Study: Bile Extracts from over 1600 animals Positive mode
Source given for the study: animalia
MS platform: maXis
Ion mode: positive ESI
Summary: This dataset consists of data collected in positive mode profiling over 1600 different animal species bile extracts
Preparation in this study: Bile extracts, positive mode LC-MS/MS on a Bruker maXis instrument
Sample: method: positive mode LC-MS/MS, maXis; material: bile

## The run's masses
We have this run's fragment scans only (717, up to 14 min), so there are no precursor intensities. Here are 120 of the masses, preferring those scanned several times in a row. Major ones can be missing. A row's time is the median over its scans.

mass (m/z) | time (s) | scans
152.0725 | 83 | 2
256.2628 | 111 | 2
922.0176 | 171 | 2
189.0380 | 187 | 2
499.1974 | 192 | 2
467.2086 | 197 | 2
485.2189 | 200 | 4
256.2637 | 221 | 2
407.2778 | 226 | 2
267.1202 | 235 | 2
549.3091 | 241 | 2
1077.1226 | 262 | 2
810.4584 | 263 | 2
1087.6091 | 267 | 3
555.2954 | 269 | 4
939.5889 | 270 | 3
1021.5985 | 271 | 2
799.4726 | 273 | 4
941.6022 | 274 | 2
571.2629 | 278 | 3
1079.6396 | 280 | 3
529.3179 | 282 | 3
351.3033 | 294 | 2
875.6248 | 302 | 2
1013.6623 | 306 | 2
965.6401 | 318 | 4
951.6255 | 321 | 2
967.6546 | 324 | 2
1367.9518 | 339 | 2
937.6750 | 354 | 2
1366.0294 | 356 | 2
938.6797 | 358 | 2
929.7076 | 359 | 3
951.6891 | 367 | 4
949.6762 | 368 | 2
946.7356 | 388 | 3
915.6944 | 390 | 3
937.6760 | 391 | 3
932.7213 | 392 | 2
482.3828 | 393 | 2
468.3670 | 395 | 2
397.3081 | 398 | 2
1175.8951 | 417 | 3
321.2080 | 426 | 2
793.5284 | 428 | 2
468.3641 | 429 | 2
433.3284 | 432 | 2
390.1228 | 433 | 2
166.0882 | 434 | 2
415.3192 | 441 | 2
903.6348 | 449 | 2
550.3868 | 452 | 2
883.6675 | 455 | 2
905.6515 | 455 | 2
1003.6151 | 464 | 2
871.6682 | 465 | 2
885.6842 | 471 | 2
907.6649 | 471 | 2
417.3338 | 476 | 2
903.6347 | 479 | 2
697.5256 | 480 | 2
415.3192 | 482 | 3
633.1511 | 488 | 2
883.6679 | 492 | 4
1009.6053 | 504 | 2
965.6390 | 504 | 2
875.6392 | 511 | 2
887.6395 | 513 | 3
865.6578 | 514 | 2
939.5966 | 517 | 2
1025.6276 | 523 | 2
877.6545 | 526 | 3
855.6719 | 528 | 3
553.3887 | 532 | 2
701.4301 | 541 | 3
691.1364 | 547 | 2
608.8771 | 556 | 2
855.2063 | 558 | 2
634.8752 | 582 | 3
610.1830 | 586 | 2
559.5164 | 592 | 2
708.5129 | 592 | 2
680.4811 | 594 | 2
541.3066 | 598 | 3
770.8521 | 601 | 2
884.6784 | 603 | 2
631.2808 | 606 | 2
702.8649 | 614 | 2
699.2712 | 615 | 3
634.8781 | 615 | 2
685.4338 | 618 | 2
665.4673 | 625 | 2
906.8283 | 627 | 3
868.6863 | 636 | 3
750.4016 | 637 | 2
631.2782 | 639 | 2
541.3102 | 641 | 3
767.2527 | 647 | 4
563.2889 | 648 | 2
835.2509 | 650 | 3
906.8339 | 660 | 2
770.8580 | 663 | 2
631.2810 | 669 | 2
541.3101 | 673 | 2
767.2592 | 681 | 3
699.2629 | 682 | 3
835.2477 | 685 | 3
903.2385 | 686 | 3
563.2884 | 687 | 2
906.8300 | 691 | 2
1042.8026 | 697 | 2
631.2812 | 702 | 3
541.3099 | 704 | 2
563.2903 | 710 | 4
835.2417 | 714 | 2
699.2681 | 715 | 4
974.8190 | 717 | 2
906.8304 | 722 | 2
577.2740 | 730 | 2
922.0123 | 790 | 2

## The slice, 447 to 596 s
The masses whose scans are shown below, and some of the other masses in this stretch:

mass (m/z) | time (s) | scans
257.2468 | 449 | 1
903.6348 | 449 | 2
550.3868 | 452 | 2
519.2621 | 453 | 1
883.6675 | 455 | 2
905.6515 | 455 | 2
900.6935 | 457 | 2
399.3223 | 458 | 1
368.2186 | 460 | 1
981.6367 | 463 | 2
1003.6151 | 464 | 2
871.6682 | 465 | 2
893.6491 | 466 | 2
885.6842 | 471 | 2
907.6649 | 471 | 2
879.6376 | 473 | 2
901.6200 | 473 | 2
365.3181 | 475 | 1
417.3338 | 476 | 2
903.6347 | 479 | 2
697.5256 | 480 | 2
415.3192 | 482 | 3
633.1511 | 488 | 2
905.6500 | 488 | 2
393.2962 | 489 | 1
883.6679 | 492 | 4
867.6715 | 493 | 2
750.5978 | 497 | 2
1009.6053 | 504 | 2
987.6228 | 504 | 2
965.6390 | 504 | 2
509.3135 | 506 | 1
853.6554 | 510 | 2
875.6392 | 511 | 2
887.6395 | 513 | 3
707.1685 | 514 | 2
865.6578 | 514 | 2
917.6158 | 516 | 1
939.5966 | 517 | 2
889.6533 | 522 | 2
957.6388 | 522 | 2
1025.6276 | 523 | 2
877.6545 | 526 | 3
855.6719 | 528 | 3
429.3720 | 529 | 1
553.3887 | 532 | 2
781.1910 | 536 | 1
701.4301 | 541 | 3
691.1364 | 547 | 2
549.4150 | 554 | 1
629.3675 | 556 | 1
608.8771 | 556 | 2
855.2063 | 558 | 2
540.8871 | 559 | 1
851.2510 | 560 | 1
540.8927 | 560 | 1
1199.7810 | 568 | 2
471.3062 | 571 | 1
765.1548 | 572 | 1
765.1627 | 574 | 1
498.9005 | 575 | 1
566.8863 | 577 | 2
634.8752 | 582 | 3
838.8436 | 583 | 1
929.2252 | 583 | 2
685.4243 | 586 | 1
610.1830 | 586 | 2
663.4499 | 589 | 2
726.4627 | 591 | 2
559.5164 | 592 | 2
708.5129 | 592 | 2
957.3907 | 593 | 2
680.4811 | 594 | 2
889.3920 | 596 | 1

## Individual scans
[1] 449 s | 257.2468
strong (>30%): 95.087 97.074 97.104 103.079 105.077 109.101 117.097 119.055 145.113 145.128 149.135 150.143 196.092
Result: Ion C16H33O2+, likely [M+H]+ of C16H32O2; structure open.

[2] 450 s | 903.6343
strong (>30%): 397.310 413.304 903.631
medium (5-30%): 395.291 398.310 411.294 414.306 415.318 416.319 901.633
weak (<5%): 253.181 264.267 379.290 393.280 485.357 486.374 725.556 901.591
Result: No annotation.

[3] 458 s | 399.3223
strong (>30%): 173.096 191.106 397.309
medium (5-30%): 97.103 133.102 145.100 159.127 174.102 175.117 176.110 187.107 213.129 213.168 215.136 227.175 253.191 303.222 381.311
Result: Tentative composition C27H43O2+. (p = 0.55).
Peak formulas, by exact mass:
97.103 C7H13+
133.102 C10H13+
145.100 C11H13+
173.096 C12H13O+
191.106 C12H15O2+
213.129 C15H17O+
Ranked candidates:
5alpha,8alpha-epidioxycholest-6-en-3beta-ol, CC(C)CCCC(C)C1CCC2C1(C)CCC1C23C=CC2(CC(O)CCC12C)OO3 as [M+H-H2O]+, p=0.15
CC1=C(C=CC2=CCCC3(C)C2CCC3C(C)CCCC(C)C)CC(O)CC1=O as [M+H]+, p=0.04
not listed, p=0.81

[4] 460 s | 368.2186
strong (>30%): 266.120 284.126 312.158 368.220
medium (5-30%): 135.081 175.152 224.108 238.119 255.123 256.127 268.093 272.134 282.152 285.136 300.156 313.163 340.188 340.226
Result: Mass differences fit CO to 340.226, C2H4 to 340.188, C4H8 to 312.158, C5H8 to 300.156.

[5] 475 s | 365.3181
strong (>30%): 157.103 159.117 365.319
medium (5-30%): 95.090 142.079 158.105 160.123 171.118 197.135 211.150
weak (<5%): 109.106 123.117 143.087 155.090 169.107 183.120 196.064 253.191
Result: Tentative composition C27H41+. (p = 0.82).
Peak formulas, by exact mass:
143.087 C11H11+
157.103 C12H13+
159.117 C12H15+
171.118 C13H15+
197.135 C15H17+
211.150 C16H19+
365.319 C27H41+ (precursor)

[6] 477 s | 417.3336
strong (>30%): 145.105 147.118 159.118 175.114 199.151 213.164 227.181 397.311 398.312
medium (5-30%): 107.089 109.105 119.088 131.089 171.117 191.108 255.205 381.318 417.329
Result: Ion formula C27H45O3+; adduct and structure open.

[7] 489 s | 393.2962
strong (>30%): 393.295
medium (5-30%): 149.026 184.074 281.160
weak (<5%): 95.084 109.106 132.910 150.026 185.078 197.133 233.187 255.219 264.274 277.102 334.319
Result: Tentative composition C22H42NaO4+. A better scan would help confirm this.

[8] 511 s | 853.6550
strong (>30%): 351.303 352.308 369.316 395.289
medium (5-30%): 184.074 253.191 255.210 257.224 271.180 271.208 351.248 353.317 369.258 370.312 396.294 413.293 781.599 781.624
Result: A weak lead: SM 42:1;O2, C47H95N2O6P, [M+K]+. This ion alone may not settle the call. (p = 0.65).
Peak formulas, by exact mass:
253.191 C14H25N2O2+
255.210 C19H27+
257.224 C14H29N2O2+
271.208 C19H27O+
353.317 C21H41N2O2+
370.312 C25H40NO+
781.599 C43H87KN2O5P+

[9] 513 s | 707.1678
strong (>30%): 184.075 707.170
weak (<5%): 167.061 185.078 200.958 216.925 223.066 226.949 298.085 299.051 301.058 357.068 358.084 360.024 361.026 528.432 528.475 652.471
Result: Likely siloxane background ion. A better scan would help confirm this. (p = 0.93)

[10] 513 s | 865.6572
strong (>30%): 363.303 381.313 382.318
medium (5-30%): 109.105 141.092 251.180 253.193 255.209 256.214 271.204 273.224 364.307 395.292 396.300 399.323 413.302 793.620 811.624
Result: Tentative composition C54H89O8+. This ion alone may not settle the call. (p = 0.62).
Peak formulas, by exact mass:
141.092 C8H13O2+
251.180 C19H23+
255.209 C19H27+
273.224 C19H29O+
363.303 C27H39+
381.313 C27H41O+
395.292 C27H39O2+
413.302 C27H41O3+
793.620 C54H81O4+
811.624 C54H83O5+

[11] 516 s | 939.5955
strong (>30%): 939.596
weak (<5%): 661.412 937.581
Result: Tentative composition C51H88O13P+. A better scan would help confirm this.

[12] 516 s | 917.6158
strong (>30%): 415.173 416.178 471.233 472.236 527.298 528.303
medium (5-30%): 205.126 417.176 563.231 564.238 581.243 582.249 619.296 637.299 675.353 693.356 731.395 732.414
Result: [M+H]+ of C56H84O10; best candidate, uncertain: CC(C)(C)c1cc(CCC(=O)OCC(CO)(COC(=O)CCc2cc(C(C)(C)C)c(O)c(C(C)(C)C)c2)COC(=O)CCc2cc(C(C)(C)C)c(O)c(C(C)(C)C)c2)cc(C(C)(C)C)c1O. A better scan would help confirm this. (p = 0.67).
Peak formulas, by exact mass:
471.233 C34H31O2+
527.298 C31H43O7+
563.231 C32H35O9+
581.243 C32H37O10+
619.296 C36H43O9+
637.299 C36H45O10+
675.353 C40H51O9+
Ranked candidates for C56H84O10 [M+H]+:
CC(C)(C)c1cc(CCC(=O)OCC(CO)(COC(=O)CCc2cc(C(C)(C)C)c(O)c(C(C)(C)C)c2)COC(=O)CCc2cc(C(C)(C)C)c(O)c(C(C)(C)C)c2)cc(C(C)(C)C)c1O, p=0.67
not listed, p=0.33

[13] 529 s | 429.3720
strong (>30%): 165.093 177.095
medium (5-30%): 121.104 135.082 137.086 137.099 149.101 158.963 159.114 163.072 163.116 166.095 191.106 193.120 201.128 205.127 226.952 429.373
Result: Ion formula C29H49O2+; adduct and structure open. A better scan would help confirm this. (p = 0.96).
Peak formulas, by exact mass:
135.082 C9H11O+
165.093 C10H13O2+
191.106 C12H15O2+
201.128 C14H17O+
429.373 C29H49O2+ (precursor)

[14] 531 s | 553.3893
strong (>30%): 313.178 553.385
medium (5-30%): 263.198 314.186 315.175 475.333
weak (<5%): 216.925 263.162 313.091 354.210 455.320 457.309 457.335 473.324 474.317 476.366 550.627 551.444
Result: Tentative composition C30H58NaO5S+.

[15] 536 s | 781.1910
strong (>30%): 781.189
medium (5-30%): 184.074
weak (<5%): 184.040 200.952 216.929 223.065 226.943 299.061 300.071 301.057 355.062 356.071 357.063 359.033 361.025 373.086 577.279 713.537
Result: Likely siloxane background ion. A better scan would help confirm this. (p = 0.93)

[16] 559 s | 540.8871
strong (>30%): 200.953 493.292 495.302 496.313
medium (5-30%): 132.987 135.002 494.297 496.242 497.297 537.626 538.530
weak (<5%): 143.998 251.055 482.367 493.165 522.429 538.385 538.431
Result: Likely inorganic or metal-containing ion. A better scan would help confirm this. (p = 0.77)

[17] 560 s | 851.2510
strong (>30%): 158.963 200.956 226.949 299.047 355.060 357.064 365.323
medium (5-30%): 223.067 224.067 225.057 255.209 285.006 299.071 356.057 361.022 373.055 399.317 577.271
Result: Likely siloxane background ion. A better scan would help confirm this. (p = 0.93)

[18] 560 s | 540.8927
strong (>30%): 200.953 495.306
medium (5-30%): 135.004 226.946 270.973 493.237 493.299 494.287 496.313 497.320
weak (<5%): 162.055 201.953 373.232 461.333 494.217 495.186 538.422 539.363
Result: Likely inorganic or metal-containing ion. A better scan would help confirm this. (p = 0.66)

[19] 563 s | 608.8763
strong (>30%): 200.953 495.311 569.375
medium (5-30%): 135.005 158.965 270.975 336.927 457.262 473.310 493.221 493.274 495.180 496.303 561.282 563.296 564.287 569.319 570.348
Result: Likely inorganic or metal-containing ion. A better scan would help confirm this. (p = 0.78)

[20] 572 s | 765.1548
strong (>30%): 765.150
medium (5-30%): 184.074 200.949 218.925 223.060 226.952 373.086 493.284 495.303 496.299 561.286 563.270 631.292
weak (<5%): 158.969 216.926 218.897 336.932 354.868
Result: Likely siloxane background ion. A better scan would help confirm this. (p = 0.93)

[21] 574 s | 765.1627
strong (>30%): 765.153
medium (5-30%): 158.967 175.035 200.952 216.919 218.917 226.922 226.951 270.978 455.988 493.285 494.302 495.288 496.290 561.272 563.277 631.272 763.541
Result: Likely siloxane background ion. A better scan would help confirm this. (p = 0.92)

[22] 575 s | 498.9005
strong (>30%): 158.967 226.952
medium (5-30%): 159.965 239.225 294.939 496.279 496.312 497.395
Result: Likely salt cluster ion. (p = 0.80)

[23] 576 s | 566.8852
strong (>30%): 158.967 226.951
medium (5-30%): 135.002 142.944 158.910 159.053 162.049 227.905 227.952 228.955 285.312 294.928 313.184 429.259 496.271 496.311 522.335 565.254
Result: Likely salt cluster ion. (p = 0.86)

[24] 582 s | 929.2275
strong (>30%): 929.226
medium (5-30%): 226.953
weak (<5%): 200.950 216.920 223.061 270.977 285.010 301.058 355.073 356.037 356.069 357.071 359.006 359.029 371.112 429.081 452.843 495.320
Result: Likely siloxane background ion. A better scan would help confirm this. (p = 0.93)

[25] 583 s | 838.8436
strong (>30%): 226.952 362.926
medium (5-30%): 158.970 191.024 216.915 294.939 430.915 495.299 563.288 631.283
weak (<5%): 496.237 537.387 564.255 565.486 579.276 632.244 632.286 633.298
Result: Likely salt cluster ion. (p = 0.89)

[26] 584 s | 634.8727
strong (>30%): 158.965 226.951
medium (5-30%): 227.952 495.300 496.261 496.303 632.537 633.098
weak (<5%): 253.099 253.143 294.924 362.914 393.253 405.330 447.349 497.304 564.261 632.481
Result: Likely salt cluster ion. A better scan would help confirm this. (p = 0.78)

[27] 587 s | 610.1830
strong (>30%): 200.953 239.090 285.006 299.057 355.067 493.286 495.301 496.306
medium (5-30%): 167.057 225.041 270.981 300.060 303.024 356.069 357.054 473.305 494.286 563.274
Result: Likely siloxane background ion. A better scan would help confirm this. (p = 0.93)

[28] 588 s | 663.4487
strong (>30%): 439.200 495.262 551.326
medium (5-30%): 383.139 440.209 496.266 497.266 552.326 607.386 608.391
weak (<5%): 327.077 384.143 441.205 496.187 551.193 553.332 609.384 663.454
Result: Ion formula C42H64O4P+; adduct and structure open.

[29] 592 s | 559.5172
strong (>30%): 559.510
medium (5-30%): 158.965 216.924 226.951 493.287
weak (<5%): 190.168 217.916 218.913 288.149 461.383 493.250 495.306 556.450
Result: Likely inorganic or metal-containing ion. A better scan would help confirm this. (p = 0.76)

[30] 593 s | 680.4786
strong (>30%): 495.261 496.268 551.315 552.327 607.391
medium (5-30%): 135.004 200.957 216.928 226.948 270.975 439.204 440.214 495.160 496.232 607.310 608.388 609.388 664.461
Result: Tentative composition C42H67NO4P+. A better scan would help confirm this.

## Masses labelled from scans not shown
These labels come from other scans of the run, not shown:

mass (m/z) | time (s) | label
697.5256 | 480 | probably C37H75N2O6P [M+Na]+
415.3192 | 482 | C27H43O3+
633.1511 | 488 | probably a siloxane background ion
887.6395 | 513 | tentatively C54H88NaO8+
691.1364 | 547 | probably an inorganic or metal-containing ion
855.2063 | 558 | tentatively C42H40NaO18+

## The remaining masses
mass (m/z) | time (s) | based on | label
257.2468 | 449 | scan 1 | probably C16H32O2 [M+H]+
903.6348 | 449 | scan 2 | not assigned
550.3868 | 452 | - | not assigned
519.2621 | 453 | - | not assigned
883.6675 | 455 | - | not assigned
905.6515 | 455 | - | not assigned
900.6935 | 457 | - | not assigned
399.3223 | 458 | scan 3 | tentatively C27H43O2+
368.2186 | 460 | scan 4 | not assigned
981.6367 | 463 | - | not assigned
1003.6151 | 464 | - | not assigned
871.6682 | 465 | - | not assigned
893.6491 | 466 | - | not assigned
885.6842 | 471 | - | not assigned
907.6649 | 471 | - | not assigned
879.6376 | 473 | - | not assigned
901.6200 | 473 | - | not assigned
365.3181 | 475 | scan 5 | tentatively C27H41+
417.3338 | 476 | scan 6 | probably C27H45O3+
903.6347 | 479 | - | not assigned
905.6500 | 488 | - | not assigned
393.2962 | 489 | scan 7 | tentatively C22H42NaO4+
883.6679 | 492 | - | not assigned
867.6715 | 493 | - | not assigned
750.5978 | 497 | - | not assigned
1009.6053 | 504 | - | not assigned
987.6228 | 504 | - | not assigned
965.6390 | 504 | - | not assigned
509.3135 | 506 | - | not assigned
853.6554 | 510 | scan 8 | tentatively SM 42:1;O2, C47H95N2O6P [M+K]+
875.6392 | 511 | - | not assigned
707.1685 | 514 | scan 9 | probably a siloxane background ion
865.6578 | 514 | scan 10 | tentatively C54H89O8+
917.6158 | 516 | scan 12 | tentatively CC(C)(C)c1cc(CCC(=O)OCC(CO)(COC(=O)CCc2cc(C(C)(C)C)c(O)c(C(C)(C)C)c2)COC(=O)CCc2cc(C(C)(C)C)c(O)c(C(C)(C)C)c2)cc(C(C)(C)C)c1O, C56H84O10 [M+H]+, usually a lab contaminant
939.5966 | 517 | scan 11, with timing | tentatively C51H88O13P+, though it may just be [M+Na]+ of the molecule that gives 917.6158 (C56H84O10), usually a lab contaminant
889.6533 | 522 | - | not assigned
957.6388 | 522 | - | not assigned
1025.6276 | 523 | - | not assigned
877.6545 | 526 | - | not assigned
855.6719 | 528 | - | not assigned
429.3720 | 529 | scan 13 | probably C29H49O2+
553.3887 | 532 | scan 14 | tentatively C30H58NaO5S+
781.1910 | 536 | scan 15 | probably a siloxane background ion
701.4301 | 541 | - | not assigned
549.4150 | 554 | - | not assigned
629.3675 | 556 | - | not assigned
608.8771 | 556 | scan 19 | probably an inorganic or metal-containing ion
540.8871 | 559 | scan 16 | probably an inorganic or metal-containing ion
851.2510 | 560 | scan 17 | probably a siloxane background ion
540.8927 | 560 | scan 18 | probably an inorganic or metal-containing ion
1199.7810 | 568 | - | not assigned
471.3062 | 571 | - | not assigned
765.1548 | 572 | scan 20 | probably a siloxane background ion
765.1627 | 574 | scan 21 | probably a siloxane background ion
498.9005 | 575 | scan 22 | probably a salt cluster ion
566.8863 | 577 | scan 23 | probably a salt cluster ion
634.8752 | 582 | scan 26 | probably a salt cluster ion
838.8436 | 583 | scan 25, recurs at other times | probably a salt cluster ion (perhaps background, or a peak's tail)
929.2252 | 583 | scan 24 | probably a siloxane background ion
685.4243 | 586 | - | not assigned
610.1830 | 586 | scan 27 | probably a siloxane background ion
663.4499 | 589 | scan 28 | probably C42H64O4P+
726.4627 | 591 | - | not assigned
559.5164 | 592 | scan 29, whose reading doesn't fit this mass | not assigned
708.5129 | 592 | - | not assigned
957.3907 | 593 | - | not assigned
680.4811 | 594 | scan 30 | tentatively C42H67NO4P+
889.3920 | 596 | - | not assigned